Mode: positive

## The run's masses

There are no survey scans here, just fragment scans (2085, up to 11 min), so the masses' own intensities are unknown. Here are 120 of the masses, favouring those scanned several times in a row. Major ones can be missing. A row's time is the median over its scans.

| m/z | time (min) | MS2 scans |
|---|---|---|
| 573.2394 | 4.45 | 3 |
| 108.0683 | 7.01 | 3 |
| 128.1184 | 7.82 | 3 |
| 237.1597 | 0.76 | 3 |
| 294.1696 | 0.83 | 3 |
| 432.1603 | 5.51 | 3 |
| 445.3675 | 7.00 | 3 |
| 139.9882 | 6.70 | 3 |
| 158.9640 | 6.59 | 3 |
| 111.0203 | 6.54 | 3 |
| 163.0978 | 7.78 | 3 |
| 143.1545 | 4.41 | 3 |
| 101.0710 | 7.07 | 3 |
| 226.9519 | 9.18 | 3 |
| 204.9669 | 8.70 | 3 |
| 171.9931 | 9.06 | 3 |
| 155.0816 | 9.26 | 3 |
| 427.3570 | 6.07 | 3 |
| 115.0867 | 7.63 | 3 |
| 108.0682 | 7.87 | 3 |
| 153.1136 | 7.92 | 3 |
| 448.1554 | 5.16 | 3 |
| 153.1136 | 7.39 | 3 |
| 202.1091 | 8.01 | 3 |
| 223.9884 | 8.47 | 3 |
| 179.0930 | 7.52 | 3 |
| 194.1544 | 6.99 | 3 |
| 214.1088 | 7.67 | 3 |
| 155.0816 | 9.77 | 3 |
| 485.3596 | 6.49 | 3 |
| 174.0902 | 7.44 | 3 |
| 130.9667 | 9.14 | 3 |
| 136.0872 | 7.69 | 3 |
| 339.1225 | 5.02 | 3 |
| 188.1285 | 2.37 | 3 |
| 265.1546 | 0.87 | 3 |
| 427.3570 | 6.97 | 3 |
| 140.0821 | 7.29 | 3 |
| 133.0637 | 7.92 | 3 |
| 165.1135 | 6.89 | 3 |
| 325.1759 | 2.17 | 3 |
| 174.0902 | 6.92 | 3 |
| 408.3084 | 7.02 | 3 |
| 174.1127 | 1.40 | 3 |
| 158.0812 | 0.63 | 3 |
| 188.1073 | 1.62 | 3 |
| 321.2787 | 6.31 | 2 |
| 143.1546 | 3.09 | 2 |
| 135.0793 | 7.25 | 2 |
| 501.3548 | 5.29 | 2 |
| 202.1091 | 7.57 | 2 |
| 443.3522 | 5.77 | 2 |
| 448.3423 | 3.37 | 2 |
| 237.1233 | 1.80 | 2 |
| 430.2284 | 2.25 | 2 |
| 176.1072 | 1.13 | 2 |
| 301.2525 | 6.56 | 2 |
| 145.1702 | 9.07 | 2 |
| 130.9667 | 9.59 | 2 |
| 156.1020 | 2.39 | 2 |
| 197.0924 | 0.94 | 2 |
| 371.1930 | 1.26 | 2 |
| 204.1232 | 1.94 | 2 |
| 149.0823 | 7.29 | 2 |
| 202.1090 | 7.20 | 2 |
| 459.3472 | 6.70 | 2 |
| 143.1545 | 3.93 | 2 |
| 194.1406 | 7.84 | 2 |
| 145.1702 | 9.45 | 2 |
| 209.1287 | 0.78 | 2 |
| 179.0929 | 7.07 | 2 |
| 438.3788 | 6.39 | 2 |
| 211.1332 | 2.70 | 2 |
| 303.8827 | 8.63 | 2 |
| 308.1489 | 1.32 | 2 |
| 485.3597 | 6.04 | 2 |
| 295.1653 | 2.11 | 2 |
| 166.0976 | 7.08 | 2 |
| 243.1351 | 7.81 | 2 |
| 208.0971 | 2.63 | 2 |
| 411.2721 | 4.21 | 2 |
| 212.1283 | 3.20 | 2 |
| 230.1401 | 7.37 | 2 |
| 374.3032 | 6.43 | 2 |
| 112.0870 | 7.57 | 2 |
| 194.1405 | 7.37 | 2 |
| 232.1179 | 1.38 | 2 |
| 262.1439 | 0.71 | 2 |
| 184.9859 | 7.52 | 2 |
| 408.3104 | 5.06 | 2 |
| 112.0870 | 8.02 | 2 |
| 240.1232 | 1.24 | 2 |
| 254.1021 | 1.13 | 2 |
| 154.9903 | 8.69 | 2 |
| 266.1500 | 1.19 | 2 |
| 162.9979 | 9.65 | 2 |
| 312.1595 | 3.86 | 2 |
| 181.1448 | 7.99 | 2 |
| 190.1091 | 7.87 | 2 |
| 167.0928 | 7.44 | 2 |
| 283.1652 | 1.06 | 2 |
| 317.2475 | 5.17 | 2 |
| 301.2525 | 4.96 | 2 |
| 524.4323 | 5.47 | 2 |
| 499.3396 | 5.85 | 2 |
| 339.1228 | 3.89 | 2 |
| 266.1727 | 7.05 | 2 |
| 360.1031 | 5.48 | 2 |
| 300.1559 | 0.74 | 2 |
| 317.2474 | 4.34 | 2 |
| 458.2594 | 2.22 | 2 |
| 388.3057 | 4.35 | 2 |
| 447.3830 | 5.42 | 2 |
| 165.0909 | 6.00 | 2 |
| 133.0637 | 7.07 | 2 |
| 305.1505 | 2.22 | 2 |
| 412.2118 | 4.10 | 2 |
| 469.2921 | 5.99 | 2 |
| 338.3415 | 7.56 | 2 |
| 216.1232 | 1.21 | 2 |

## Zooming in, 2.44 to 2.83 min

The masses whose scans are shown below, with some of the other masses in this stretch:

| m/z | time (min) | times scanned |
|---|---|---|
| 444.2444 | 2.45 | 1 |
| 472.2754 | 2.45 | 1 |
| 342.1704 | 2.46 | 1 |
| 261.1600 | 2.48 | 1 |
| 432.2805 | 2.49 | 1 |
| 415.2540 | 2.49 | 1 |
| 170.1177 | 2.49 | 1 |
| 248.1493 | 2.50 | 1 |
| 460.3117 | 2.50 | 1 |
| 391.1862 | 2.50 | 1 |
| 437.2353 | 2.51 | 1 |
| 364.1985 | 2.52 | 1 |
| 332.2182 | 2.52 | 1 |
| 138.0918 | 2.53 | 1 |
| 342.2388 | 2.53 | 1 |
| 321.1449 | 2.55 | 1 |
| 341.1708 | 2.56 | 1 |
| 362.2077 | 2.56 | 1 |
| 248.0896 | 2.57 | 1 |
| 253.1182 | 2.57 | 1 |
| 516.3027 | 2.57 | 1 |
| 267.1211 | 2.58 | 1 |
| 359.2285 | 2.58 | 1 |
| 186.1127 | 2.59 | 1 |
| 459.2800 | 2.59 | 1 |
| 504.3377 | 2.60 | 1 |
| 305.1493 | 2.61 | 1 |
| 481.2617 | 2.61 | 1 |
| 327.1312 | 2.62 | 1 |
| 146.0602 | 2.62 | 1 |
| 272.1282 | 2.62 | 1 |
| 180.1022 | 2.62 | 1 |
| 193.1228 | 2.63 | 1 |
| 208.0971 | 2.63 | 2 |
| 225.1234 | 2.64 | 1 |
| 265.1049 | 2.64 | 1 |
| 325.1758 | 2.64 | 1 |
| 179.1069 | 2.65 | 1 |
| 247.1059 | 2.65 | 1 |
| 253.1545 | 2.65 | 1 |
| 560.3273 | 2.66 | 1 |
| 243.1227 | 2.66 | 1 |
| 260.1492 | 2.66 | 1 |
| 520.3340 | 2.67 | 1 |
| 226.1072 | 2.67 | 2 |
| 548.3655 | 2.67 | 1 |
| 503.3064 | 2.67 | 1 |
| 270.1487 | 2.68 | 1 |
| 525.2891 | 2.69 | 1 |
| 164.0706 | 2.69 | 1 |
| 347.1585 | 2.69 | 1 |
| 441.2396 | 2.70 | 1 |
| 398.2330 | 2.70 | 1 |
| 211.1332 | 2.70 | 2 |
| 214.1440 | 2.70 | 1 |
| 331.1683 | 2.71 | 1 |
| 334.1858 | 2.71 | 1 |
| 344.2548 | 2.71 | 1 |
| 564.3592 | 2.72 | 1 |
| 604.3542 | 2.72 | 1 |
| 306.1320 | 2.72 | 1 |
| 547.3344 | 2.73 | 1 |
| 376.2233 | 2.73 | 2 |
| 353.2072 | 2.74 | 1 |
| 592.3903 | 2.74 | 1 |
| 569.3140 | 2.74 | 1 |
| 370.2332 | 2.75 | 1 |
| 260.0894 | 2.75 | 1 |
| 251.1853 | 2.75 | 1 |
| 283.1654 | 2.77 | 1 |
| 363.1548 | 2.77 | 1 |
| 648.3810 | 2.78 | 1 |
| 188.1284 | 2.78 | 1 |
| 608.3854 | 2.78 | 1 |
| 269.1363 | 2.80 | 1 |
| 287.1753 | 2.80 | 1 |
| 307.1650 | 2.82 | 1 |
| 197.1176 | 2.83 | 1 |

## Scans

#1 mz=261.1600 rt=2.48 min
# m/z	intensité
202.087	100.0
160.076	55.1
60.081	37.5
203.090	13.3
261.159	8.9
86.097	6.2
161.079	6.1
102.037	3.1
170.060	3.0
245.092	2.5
Composition C15H21N2O2+; not identified further. (p = 1.00). Likely class: Carboxylic acids and derivatives.
Peak formulas, by exact mass:
60.081: C3H10N+
86.097: C5H12N+
160.076: C10H10NO+
202.087: C12H12NO2+
261.159: C15H21N2O2+ (precursor)

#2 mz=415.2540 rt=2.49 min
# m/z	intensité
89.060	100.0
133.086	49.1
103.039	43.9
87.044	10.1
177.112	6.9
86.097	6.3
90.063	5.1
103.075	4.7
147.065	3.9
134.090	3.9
Likely Nonaethylene glycol, OCCOCCOCCOCCOCCOCCOCCOCCOCCO (C18H38O10, [M+H]+). (p = 0.81). Likely class: Organooxygen compounds.
Possible structures for C18H38O10 [M+H]+ (probability):
Nonaethylene glycol, OCCOCCOCCOCCOCCOCCOCCOCCOCCO (0.81)
not listed (0.19)
Peak formulas, by exact mass:
87.044: C4H7O2+
89.060: C4H9O2+
103.039: C4H7O3+
103.075: C5H11O2+
133.086: C6H13O3+
177.112: C8H17O4+

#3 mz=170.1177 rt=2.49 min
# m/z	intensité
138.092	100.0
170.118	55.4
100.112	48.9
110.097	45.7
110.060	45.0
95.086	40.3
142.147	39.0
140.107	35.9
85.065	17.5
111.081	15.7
Composition C9H16NO2+; not identified further. (p = 0.97).
Peak formulas, by exact mass:
85.065: C5H9O+
95.086: C7H11+
100.112: C6H14N+
110.060: C6H8NO+
110.097: C7H12N+
111.081: C7H11O+
138.092: C8H12NO+
140.107: C8H14NO+
170.118: C9H16NO2+ (precursor)

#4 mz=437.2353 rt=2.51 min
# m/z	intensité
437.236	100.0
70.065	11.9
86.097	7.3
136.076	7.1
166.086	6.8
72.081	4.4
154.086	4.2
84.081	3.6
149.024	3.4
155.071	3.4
Elutes with scan 2, and the two masses fit one molecule, C18H38O10, as [M+H]+ there and [M+Na]+ here. Going by this scan only: By mass alone: 166.086 C9H12NO2+, 155.071 C8H11O3+, 154.086 C8H12NO2+, 136.076 C8H10NO+, 86.097 C5H12N+, 84.081 C5H10N+, 72.081 C4H10N+, 70.065 C4H8N+. Often a marker: 136.076 (tyrosine immonium), 86.097 (leucine or isoleucine immonium), 84.081 (lysine or pipecolate immonium); isomers are possible.

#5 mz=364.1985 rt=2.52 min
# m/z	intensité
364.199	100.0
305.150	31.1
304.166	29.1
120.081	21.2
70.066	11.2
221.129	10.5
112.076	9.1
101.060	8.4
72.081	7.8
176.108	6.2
By mass alone: 120.081 C8H10N+, 112.076 C6H10NO+, 101.060 C5H9O2+, 72.081 C4H10N+, 70.066 C4H8N+. Often a marker: 120.081 (phenylalanine immonium), 70.066 (proline immonium); isomers are possible.

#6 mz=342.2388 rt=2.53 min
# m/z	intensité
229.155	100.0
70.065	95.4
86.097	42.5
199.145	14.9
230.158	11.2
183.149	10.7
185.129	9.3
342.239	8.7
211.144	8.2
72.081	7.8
Level 3: C17H31N3O4 | [M+H]+ | diprotin A or isomer | CCC(C)C(N)C(=O)N1CCCC1C(=O)NC(C(=O)O)C(C)CC.
Peak formulas, by exact mass:
70.065: C4H8N+
72.081: C4H10N+
86.097: C5H12N+
183.149: C10H19N2O+
211.144: C11H19N2O2+
229.155: C11H21N2O3+
342.239: C17H32N3O4+ (precursor)

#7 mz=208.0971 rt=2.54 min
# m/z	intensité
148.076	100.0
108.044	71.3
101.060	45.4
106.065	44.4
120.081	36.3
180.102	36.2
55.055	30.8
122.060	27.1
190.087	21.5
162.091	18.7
Tentative composition C11H14NO3+. (p = 0.63).
Peak formulas, by exact mass:
55.055: C4H7+
101.060: C5H9O2+
106.065: C7H8N+
108.044: C6H6NO+
120.081: C8H10N+
122.060: C7H8NO+
148.076: C9H10NO+
162.091: C10H12NO+
180.102: C10H14NO2+
190.087: C11H12NO2+

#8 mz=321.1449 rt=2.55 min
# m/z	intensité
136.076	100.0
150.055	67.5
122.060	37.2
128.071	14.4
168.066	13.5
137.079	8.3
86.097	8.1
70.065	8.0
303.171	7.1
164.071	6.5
Tentative composition C16H21N2O5+. (p = 0.56).
Possible structures for C16H20N2O5 [M+H]+ (probability):
CC1=C(O)C(=CO)C(CO)=CN1Cc1cnc(C)c(O)c1CO (0.07)
Cc1ncc(Cc2nc(C)c(O)c(CO)c2CO)c(CO)c1O (0.04)
Cc1ncc(CO)c(Cc2nc(C)c(O)c(CO)c2CO)c1O (0.04)
CC1=C(O)C(=CO)C(CO)=CN1Cc1c(CO)cnc(C)c1O (0.03)
not listed (0.82)
Peak formulas, by exact mass:
70.065: C4H8N+
86.097: C5H12N+
122.060: C7H8NO+
128.071: C6H10NO2+
136.076: C8H10NO+
150.055: C8H8NO2+
164.071: C9H10NO2+
168.066: C8H10NO3+

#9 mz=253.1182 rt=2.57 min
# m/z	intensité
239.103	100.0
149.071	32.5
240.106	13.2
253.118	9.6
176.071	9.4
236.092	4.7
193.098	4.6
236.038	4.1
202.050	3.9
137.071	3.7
Composition C12H17N2O4+; not identified further. (p = 1.00).
Peak formulas, by exact mass:
149.071: C8H9N2O+
176.071: C10H10NO2+
193.098: C10H13N2O2+
236.092: C12H14NO4+
239.103: C11H15N2O4+
253.118: C12H17N2O4+ (precursor)

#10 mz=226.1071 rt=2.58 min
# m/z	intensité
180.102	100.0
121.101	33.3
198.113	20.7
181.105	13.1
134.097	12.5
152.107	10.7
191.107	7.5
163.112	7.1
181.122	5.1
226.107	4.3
Likely formula C11H15NO4 ([M+H]+, ion C11H16NO4+). (p = 0.75).
Peak formulas, by exact mass:
121.101: C9H13+
134.097: C9H12N+
152.107: C9H14NO+
180.102: C10H14NO2+
198.113: C10H16NO3+
226.107: C11H16NO4+ (precursor)

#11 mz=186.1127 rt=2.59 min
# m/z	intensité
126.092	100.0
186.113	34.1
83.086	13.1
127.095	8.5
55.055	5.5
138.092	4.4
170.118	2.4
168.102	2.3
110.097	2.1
Composition C9H16NO3+; not identified further. (p = 0.99).
Peak formulas, by exact mass:
55.055: C4H7+
83.086: C6H11+
126.092: C7H12NO+
138.092: C8H12NO+
186.113: C9H16NO3+ (precursor)

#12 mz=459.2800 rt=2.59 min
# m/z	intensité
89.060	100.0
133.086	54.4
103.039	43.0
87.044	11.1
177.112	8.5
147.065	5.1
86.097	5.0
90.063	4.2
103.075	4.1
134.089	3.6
Likely decaethylene glycol, OCCOCCOCCOCCOCCOCCOCCOCCOCCOCCO (C20H42O11, [M+H]+). (p = 0.79). Likely class: Organooxygen compounds.
Possible structures for C20H42O11 [M+H]+ (probability):
decaethylene glycol, OCCOCCOCCOCCOCCOCCOCCOCCOCCOCCO (0.79)
not listed (0.21)
Peak formulas, by exact mass:
87.044: C4H7O2+
89.060: C4H9O2+
103.039: C4H7O3+
103.075: C5H11O2+
133.086: C6H13O3+
147.065: C6H11O4+
177.112: C8H17O4+

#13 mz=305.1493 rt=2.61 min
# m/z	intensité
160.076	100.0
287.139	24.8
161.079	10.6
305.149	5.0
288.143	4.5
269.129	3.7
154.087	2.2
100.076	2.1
Composition C16H21N2O4+; not identified further. (p = 1.00). Likely class: Indoles and derivatives.
Peak formulas, by exact mass:
160.076: C10H10NO+
287.139: C16H19N2O3+
305.149: C16H21N2O4+ (precursor)

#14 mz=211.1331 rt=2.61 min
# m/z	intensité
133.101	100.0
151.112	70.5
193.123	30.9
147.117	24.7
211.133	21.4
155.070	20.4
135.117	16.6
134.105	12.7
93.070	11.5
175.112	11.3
Neutral formula C12H18O3 ([M+H]+); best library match Jasmonic acid, SMILES CCC=CCC1C(=O)CCC1CC(=O)O. Compound class: Lipids and lipid-like molecules / Fatty Acyls.
Peak formulas, by exact mass:
93.070: C7H9+
133.101: C10H13+
147.117: C11H15+
151.112: C10H15O+
155.070: C8H11O3+
175.112: C12H15O+
193.123: C12H17O2+
211.133: C12H19O3+ (precursor)

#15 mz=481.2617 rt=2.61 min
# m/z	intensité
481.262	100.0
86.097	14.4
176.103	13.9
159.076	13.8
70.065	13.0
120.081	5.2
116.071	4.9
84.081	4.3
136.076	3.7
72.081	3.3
Appears at about the same time as scan 12, and the two masses fit one molecule, C20H42O11, as [M+H]+ there and [M+Na]+ here. Without that clue: By mass alone: 159.076 C6H11N2O3+, 136.076 C8H10NO+, 120.081 C8H10N+, 116.071 C5H10NO2+, 86.097 C5H12N+, 84.081 C5H10N+, 72.081 C4H10N+, 70.065 C4H8N+. Often a marker: 136.076 (tyrosine immonium), 120.081 (phenylalanine immonium), 86.097 (leucine or isoleucine immonium); isomers are possible.

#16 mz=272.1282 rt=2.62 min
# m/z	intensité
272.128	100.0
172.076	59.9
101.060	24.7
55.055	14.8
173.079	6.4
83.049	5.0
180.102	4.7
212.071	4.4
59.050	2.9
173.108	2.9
Composition C16H18NO3+; not identified further. (p = 0.99).
Peak formulas, by exact mass:
55.055: C4H7+
59.050: C3H7O+
83.049: C5H7O+
101.060: C5H9O2+
172.076: C11H10NO+
180.102: C10H14NO2+
212.071: C13H10NO2+
272.128: C16H18NO3+ (precursor)

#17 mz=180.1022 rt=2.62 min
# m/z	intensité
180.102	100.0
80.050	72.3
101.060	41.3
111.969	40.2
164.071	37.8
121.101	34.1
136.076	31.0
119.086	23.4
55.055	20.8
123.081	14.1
Composition C10H14NO2+; not identified further. (p = 0.99).
Peak formulas, by exact mass:
55.055: C4H7+
80.050: C5H6N+
101.060: C5H9O2+
119.086: C9H11+
121.101: C9H13+
123.081: C8H11O+
136.076: C8H10NO+
164.071: C9H10NO2+
180.102: C10H14NO2+ (precursor)

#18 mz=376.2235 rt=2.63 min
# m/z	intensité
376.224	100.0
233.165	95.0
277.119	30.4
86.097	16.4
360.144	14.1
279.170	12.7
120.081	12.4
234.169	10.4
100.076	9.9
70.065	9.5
Likely formula C20H29N3O4 ([M+H]+, ion C20H30N3O4+). (p = 0.82).
Possible structures for C20H29N3O4 [M+H]+ (probability):
Phe-Ile-Pro, CCC(C)C(NC(=O)C(N)Cc1ccccc1)C(=O)N1CCCC1C(=O)O (0.05)
Leu-Phe-Pro, CC(C)CC(N)C(=O)NC(Cc1ccccc1)C(=O)N1CCCC1C(=O)O (0.04)
Phe-Leu-Pro, CC(C)CC(NC(=O)C(N)Cc1ccccc1)C(=O)N1CCCC1C(=O)O (0.04)
Ile-Phe-Pro, CCC(C)C(N)C(=O)NC(Cc1ccccc1)C(=O)N1CCCC1C(=O)O (0.04)
not listed (0.83)
Peak formulas, by exact mass:
70.065: C4H8N+
86.097: C5H12N+
100.076: C5H10NO+
120.081: C8H10N+
233.165: C14H21N2O+
277.119: C14H17N2O4+
279.170: C15H23N2O3+
376.224: C20H30N3O4+ (precursor)

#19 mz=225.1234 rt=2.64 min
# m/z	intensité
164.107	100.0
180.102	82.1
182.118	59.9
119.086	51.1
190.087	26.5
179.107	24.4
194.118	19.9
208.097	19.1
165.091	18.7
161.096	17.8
Likely formula C11H16N2O3 ([M+H]+, ion C11H17N2O3+). (p = 0.74).
Peak formulas, by exact mass:
119.086: C9H11+
164.107: C10H14NO+
165.091: C10H13O2+
180.102: C10H14NO2+
182.118: C10H16NO2+
190.087: C11H12NO2+
208.097: C11H14NO3+

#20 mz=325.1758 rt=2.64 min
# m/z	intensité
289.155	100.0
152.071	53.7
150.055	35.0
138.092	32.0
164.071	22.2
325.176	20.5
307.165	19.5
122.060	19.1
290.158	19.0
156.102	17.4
Likely formula C16H24N2O5 ([M+H]+, ion C16H25N2O5+). (p = 0.75).
Peak formulas, by exact mass:
122.060: C7H8NO+
138.092: C8H12NO+
150.055: C8H8NO2+
152.071: C8H10NO2+
156.102: C8H14NO2+
164.071: C9H10NO2+
289.155: C16H21N2O3+
307.165: C16H23N2O4+
325.176: C16H25N2O5+ (precursor)

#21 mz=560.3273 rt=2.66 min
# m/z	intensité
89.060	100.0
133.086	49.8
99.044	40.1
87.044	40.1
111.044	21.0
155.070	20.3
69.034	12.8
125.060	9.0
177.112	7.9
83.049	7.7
Likely formula C24H46O13 ([M+NH4]+, ion C24H50NO13+). (p = 0.98).
Peak formulas, by exact mass:
69.034: C4H5O+
83.049: C5H7O+
87.044: C4H7O2+
89.060: C4H9O2+
99.044: C5H7O2+
111.044: C6H7O2+
125.060: C7H9O2+
133.086: C6H13O3+
155.070: C8H11O3+
177.112: C8H17O4+

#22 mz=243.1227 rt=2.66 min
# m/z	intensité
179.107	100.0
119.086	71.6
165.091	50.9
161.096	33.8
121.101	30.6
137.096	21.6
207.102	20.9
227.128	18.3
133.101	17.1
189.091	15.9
Composition C12H19O5+; not identified further. (p = 1.00).
Peak formulas, by exact mass:
119.086: C9H11+
121.101: C9H13+
133.101: C10H13+
137.096: C9H13O+
161.096: C11H13O+
165.091: C10H13O2+
179.107: C11H15O2+
189.091: C12H13O2+
207.102: C12H15O3+

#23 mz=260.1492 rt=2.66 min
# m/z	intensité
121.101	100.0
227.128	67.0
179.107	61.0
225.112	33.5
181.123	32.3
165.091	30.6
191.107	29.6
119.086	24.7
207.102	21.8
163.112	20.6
Composition C12H22NO5+; not identified further. (p = 1.00).
Peak formulas, by exact mass:
119.086: C9H11+
121.101: C9H13+
163.112: C11H15O+
165.091: C10H13O2+
179.107: C11H15O2+
181.123: C11H17O2+
207.102: C12H15O3+
225.112: C12H17O4+

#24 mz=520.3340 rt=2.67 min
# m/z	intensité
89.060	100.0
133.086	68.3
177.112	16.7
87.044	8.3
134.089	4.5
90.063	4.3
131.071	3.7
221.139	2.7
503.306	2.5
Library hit: undecaethylene glycol; C22H46O12; [M+NH4]+; OCCOCCOCCOCCOCCOCCOCCOCCOCCOCCOCCO.
Peak formulas, by exact mass:
87.044: C4H7O2+
89.060: C4H9O2+
131.071: C6H11O3+
133.086: C6H13O3+
177.112: C8H17O4+
221.139: C10H21O5+
503.306: C22H47O12+

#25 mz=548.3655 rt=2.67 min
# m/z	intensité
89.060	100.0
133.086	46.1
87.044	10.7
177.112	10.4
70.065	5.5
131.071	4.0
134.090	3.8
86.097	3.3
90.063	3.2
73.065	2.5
Likely formula C24H50O12 ([M+NH4]+, ion C24H54NO12+). (p = 0.93). Likely class: Organooxygen compounds.
Possible structures for C24H50O12 [M+NH4]+ (probability):
CCOCCOCCOCCOCCOCCOCCOCCOCCOCCOCCOCCO (in silico) (0.13)
not listed (0.87)
Peak formulas, by exact mass:
87.044: C4H7O2+
89.060: C4H9O2+
133.086: C6H13O3+
177.112: C8H17O4+

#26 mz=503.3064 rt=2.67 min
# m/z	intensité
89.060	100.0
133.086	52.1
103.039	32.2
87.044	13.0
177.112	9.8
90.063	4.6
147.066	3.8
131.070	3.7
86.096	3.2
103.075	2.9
Appears at about the same time as scan 24, and the two masses fit one molecule, C22H46O12, as [M+NH4]+ there and [M+H]+ here. C22H46O12, seen as [M+H]+. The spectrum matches undecaethylene glycol, OCCOCCOCCOCCOCCOCCOCCOCCOCCOCCOCCO (MSI level 2). Class: Organooxygen compounds.
Peak formulas, by exact mass:
87.044: C4H7O2+
89.060: C4H9O2+
131.070: C6H11O3+
133.086: C6H13O3+
177.112: C8H17O4+

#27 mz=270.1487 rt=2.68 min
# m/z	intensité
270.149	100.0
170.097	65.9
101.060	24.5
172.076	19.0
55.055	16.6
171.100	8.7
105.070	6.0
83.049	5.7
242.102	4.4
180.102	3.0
Composition C17H20NO2+; not identified further. (p = 1.00).
Possible structures for C17H20NO2 [M]+ (probability):
O=C(O)CCCC[n+]1ccc(Cc2ccccc2)cc1 (in silico) (0.06)
Cc1cc(-c2ccccc2)cc[n+]1CCCCC(=O)O (in silico) (0.04)
O=C(O)CCCC[n+]1cccc(Cc2ccccc2)c1 (in silico) (0.03)
not listed (0.87)
Peak formulas, by exact mass:
55.055: C4H7+
83.049: C5H7O+
101.060: C5H9O2+
105.070: C8H9+
170.097: C12H12N+
172.076: C11H10NO+
180.102: C10H14NO2+
270.149: C17H20NO2+ (precursor)

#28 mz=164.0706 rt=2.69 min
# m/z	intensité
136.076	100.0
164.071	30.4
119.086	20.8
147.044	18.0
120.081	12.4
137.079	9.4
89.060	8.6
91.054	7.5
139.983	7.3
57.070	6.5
Composition C9H10NO2+; not identified further. (p = 0.95).
Peak formulas, by exact mass:
91.054: C7H7+
120.081: C8H10N+
136.076: C8H10NO+
147.044: C9H7O2+
164.071: C9H10NO2+ (precursor)

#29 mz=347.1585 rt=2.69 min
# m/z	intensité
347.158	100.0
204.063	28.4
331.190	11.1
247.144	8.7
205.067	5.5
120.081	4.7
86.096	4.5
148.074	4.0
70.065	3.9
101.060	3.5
Elutes with scan 20, and the two masses fit one molecule, C16H24N2O5, as [M+H]+ there and [M+Na]+ here. The ion is then C16H24N2NaO5+.
Peak formulas, by exact mass:
70.065: C4H8N+
86.096: C5H12N+
101.060: C5H9O2+
120.081: C8H10N+
148.074: C7H11NNaO+
204.063: C9H11NNaO3+
247.144: C14H19N2O2+
347.158: C16H24N2NaO5+ (precursor)

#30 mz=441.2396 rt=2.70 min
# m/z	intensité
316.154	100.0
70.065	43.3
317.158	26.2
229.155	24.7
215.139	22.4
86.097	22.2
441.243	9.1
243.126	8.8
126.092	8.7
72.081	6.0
By mass alone: 126.092 C7H12NO+, 86.097 C5H12N+, 72.081 C4H10N+, 70.065 C4H8N+. Often a marker: 86.097 (leucine or isoleucine immonium), 70.065 (proline immonium); isomers are possible. Ranked ion formulas (unconfirmed): C25H33N2O5+, score 0.11.

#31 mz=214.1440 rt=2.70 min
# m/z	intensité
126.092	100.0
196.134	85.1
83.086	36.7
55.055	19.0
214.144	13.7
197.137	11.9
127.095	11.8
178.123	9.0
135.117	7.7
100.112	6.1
Composition C11H20NO3+; not identified further. (p = 1.00).
Peak formulas, by exact mass:
55.055: C4H7+
83.086: C6H11+
100.112: C6H14N+
126.092: C7H12NO+
135.117: C10H15+
178.123: C11H16NO+
196.134: C11H18NO2+
214.144: C11H20NO3+ (precursor)

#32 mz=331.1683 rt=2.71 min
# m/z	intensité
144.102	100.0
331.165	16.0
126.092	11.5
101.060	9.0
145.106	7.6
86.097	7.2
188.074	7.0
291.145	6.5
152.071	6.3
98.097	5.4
Likely formula C15H26N2O4S ([M+H]+, ion C15H27N2O4S+). (p = 0.82).
Peak formulas, by exact mass:
86.097: C5H12N+
98.097: C6H12N+
101.060: C5H9O2+
126.092: C7H12NO+
144.102: C7H14NO2+
152.071: C8H10NO2+
188.074: C8H14NO2S+

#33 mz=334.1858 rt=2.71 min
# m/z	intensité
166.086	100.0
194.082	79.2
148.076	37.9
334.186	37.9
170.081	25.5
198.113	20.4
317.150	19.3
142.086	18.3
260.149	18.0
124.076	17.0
By mass alone: 170.081 C8H12NO3+, 142.086 C7H12NO2+, 124.076 C7H10NO+. Ranked ion formulas (unconfirmed): C15H28NO7+, score 0.48.

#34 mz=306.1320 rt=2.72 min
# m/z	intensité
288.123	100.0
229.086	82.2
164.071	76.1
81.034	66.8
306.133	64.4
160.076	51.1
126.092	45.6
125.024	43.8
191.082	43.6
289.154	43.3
Likely formula C16H19NO5 ([M+H]+, ion C16H20NO5+). (p = 0.77).
Peak formulas, by exact mass:
81.034: C5H5O+
125.024: C6H5O3+
126.092: C7H12NO+
160.076: C10H10NO+
164.071: C9H10NO2+
229.086: C14H13O3+
288.123: C16H18NO4+
306.133: C16H20NO5+ (precursor)

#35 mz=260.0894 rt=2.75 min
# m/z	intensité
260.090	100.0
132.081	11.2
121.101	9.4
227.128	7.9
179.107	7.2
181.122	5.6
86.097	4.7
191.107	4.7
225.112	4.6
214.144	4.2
Likely formula C12H15NO4 ([M+Na]+, ion C12H15NNaO4+). Another ion of the same compound would help confirm this. (p = 0.92).
Peak formulas, by exact mass:
86.097: C5H12N+
121.101: C9H13+
132.081: C9H10N+
179.107: C11H15O2+
191.107: C12H15O2+
260.090: C12H15NNaO4+ (precursor)

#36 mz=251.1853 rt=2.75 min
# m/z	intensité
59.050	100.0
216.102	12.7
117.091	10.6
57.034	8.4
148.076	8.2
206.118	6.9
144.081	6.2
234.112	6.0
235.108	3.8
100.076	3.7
Likely formula C12H26O5 ([M+H]+, ion C12H27O5+). (p = 0.97).
Possible structures for C12H26O5 [M+H]+ (probability):
Tetrapropylene glycol, CC(O)COC(C)COC(C)COC(C)CO (0.48)
CC(O)COC(C)COCC(C)OCC(C)O (0.04)
not listed (0.48)
Peak formulas, by exact mass:
57.034: C3H5O+
59.050: C3H7O+
117.091: C6H13O2+

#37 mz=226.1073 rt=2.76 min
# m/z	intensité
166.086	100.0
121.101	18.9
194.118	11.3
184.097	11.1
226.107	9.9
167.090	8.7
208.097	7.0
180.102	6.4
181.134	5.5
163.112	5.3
Composition C11H16NO4+; not identified further. (p = 1.00).
Peak formulas, by exact mass:
121.101: C9H13+
166.086: C9H12NO2+
180.102: C10H14NO2+
184.097: C9H14NO3+
208.097: C11H14NO3+
226.107: C11H16NO4+ (precursor)

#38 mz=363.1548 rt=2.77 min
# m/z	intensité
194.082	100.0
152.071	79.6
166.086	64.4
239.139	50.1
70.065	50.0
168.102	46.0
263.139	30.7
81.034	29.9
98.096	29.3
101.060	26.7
Tentative composition C18H23N2O6+. This scan alone may not settle the call. (p = 0.82).
Peak formulas, by exact mass:
70.065: C4H8N+
81.034: C5H5O+
98.096: C6H12N+
101.060: C5H9O2+
152.071: C8H10NO2+
166.086: C9H12NO2+
168.102: C9H14NO2+
194.082: C10H12NO3+
239.139: C12H19N2O3+
263.139: C14H19N2O3+

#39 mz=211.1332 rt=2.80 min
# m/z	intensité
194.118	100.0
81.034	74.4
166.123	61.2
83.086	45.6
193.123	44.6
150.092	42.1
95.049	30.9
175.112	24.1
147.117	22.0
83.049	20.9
Likely formula C12H18O3 ([M+H]+, ion C12H19O3+). (p = 0.94).
Possible structures for C12H18O3 [M+H]+ (probability):
2-furan-octanoic acid, O=C(O)CCCCCCCc1ccco1 (0.43)
not listed (0.57)
Peak formulas, by exact mass:
81.034: C5H5O+
83.049: C5H7O+
83.086: C6H11+
95.049: C6H7O+
147.117: C11H15+
175.112: C12H15O+
193.123: C12H17O2+

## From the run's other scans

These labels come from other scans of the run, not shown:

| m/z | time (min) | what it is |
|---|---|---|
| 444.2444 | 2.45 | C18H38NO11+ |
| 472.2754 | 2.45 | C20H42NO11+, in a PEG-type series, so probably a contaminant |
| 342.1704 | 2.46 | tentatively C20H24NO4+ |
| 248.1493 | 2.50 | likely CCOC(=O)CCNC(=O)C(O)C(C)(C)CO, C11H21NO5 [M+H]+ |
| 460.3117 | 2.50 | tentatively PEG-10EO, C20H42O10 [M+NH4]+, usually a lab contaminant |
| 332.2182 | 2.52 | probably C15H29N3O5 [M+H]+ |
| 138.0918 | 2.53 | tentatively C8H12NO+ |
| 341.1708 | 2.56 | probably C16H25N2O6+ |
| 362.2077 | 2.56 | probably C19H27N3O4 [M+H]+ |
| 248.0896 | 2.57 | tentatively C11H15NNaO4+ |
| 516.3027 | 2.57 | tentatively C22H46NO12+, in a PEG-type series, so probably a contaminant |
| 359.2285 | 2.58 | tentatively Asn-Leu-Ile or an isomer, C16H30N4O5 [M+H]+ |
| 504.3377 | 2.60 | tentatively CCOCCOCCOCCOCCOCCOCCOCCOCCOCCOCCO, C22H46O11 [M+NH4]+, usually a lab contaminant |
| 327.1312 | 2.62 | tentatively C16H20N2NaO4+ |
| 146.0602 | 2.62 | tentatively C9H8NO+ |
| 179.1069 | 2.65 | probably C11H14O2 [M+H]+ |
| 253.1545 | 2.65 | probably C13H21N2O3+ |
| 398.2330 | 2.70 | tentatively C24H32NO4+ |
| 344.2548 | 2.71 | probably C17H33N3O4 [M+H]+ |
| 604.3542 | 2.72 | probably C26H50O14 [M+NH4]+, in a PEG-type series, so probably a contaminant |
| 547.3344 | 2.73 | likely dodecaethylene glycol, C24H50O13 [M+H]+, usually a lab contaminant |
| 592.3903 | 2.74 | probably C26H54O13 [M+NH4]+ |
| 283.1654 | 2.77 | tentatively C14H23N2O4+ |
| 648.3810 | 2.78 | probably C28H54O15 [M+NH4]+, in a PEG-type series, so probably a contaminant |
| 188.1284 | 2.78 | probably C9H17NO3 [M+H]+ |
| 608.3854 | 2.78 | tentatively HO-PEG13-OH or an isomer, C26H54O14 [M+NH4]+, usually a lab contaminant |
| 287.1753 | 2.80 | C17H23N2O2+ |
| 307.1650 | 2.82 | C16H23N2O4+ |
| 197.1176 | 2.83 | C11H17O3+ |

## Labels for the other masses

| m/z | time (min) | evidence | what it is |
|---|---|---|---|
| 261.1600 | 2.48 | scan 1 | C15H21N2O2+ |
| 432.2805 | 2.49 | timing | probably [M+NH4]+ of the molecule that gives 415.2540 (likely Nonaethylene glycol), usually a lab contaminant |
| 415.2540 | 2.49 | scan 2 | likely Nonaethylene glycol, C18H38O10 [M+H]+, usually a lab contaminant |
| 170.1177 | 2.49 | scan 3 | C9H16NO2+ |
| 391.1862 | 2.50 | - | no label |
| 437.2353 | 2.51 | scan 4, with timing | probably [M+Na]+ of the molecule that gives 415.2540 (likely Nonaethylene glycol), usually a lab contaminant |
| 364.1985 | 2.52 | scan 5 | no label |
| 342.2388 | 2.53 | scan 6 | tentatively diprotin A or an isomer, C17H31N3O4 [M+H]+ |
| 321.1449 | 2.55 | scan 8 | tentatively C16H21N2O5+ |
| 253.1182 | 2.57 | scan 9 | C12H17N2O4+ |
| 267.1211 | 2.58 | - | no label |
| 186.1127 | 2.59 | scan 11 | C9H16NO3+ |
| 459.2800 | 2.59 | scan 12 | likely decaethylene glycol, C20H42O11 [M+H]+, usually a lab contaminant |
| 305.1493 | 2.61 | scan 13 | C16H21N2O4+ |
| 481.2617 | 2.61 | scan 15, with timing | probably [M+Na]+ of the molecule that gives 459.2800 (likely decaethylene glycol), usually a lab contaminant |
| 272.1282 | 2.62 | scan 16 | C16H18NO3+ |
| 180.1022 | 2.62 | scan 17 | C10H14NO2+ |
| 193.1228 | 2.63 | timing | probably [M+H-H2O]+ of the molecule that gives 211.1332 (putatively Jasmonic acid) |
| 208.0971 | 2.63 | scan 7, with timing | probably [M+H-NH3]+ of the molecule that gives 225.1234 (C11H16N2O3) |
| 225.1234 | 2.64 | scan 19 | probably C11H16N2O3 [M+H]+ |
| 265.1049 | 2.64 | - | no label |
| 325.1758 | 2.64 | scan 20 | probably C16H24N2O5 [M+H]+ |
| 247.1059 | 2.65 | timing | probably [M+Na]+ of the molecule that gives 225.1234 (C11H16N2O3) |
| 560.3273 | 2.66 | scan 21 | probably C24H46O13 [M+NH4]+, in a PEG-type series, so probably a contaminant |
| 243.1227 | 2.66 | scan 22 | C12H19O5+ |
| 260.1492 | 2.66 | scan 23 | C12H22NO5+ |
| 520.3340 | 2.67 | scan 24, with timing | probably [M+NH4]+ of the molecule that gives 503.3064 (putatively undecaethylene glycol), usually a lab contaminant |
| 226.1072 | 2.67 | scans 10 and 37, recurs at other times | probably C11H15NO4 [M+H]+ (perhaps background, or a peak's tail) |
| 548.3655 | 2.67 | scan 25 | probably C24H50O12 [M+NH4]+ |
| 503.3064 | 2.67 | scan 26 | putatively undecaethylene glycol, C22H46O12 [M+H]+, usually a lab contaminant |
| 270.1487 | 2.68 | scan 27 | C17H20NO2+ |
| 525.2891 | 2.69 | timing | probably [M+Na]+ of the molecule that gives 503.3064 (putatively undecaethylene glycol), usually a lab contaminant |
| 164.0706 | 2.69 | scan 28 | C9H10NO2+ |
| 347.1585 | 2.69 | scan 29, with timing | probably [M+Na]+ of the molecule that gives 325.1758 (C16H24N2O5) |
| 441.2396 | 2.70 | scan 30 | no label |
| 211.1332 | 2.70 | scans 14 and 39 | putatively Jasmonic acid, C12H18O3 [M+H]+ |
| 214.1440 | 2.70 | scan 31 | C11H20NO3+ |
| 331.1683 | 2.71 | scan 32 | probably C15H26N2O4S [M+H]+ |
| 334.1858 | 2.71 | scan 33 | no label |
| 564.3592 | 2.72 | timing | probably [M+NH4]+ of the molecule that gives 547.3344 (likely dodecaethylene glycol), usually a lab contaminant |
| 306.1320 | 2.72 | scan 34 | probably C16H19NO5 [M+H]+ |
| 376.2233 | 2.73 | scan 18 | probably C20H29N3O4 [M+H]+ |
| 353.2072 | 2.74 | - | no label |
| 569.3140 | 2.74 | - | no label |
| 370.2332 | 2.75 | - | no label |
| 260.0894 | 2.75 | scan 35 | probably C12H15NO4 [M+Na]+ |
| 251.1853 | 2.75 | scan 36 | probably C12H26O5 [M+H]+ |
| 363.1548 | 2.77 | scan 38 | tentatively C18H23N2O6+ |
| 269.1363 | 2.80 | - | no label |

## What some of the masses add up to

- At 2.49 min, 3 masses probably come from one molecule, likely Nonaethylene glycol (C18H38O10), usually a lab contaminant: 415.2540 [M+H]+, 437.2353 [M+Na]+ and 432.2805 [M+NH4]+.
- At 2.59 min, 2 masses probably come from one molecule, likely decaethylene glycol (C20H42O11), usually a lab contaminant: 459.2800 [M+H]+ and 481.2617 [M+Na]+.
- At 2.64 min, 3 masses probably come from one molecule, C11H16N2O3: 225.1234 [M+H]+, 247.1059 [M+Na]+ and 208.0971 [M+H-NH3]+.
- At 2.64 min, 2 masses probably come from one molecule, C16H24N2O5: 325.1758 [M+H]+ and 347.1585 [M+Na]+.
- At 2.67 min, 3 masses probably come from one molecule, putatively undecaethylene glycol (C22H46O12), usually a lab contaminant: 503.3064 [M+H]+, 525.2891 [M+Na]+ and 520.3340 [M+NH4]+.
- At 2.70 min, 2 masses probably come from one molecule, putatively Jasmonic acid (C12H18O3): 211.1332 [M+H]+ and 193.1228 [M+H-H2O]+.
- At 2.73 min, 2 masses probably come from one molecule, likely dodecaethylene glycol (C24H50O13), usually a lab contaminant: 547.3344 [M+H]+ and 564.3592 [M+NH4]+.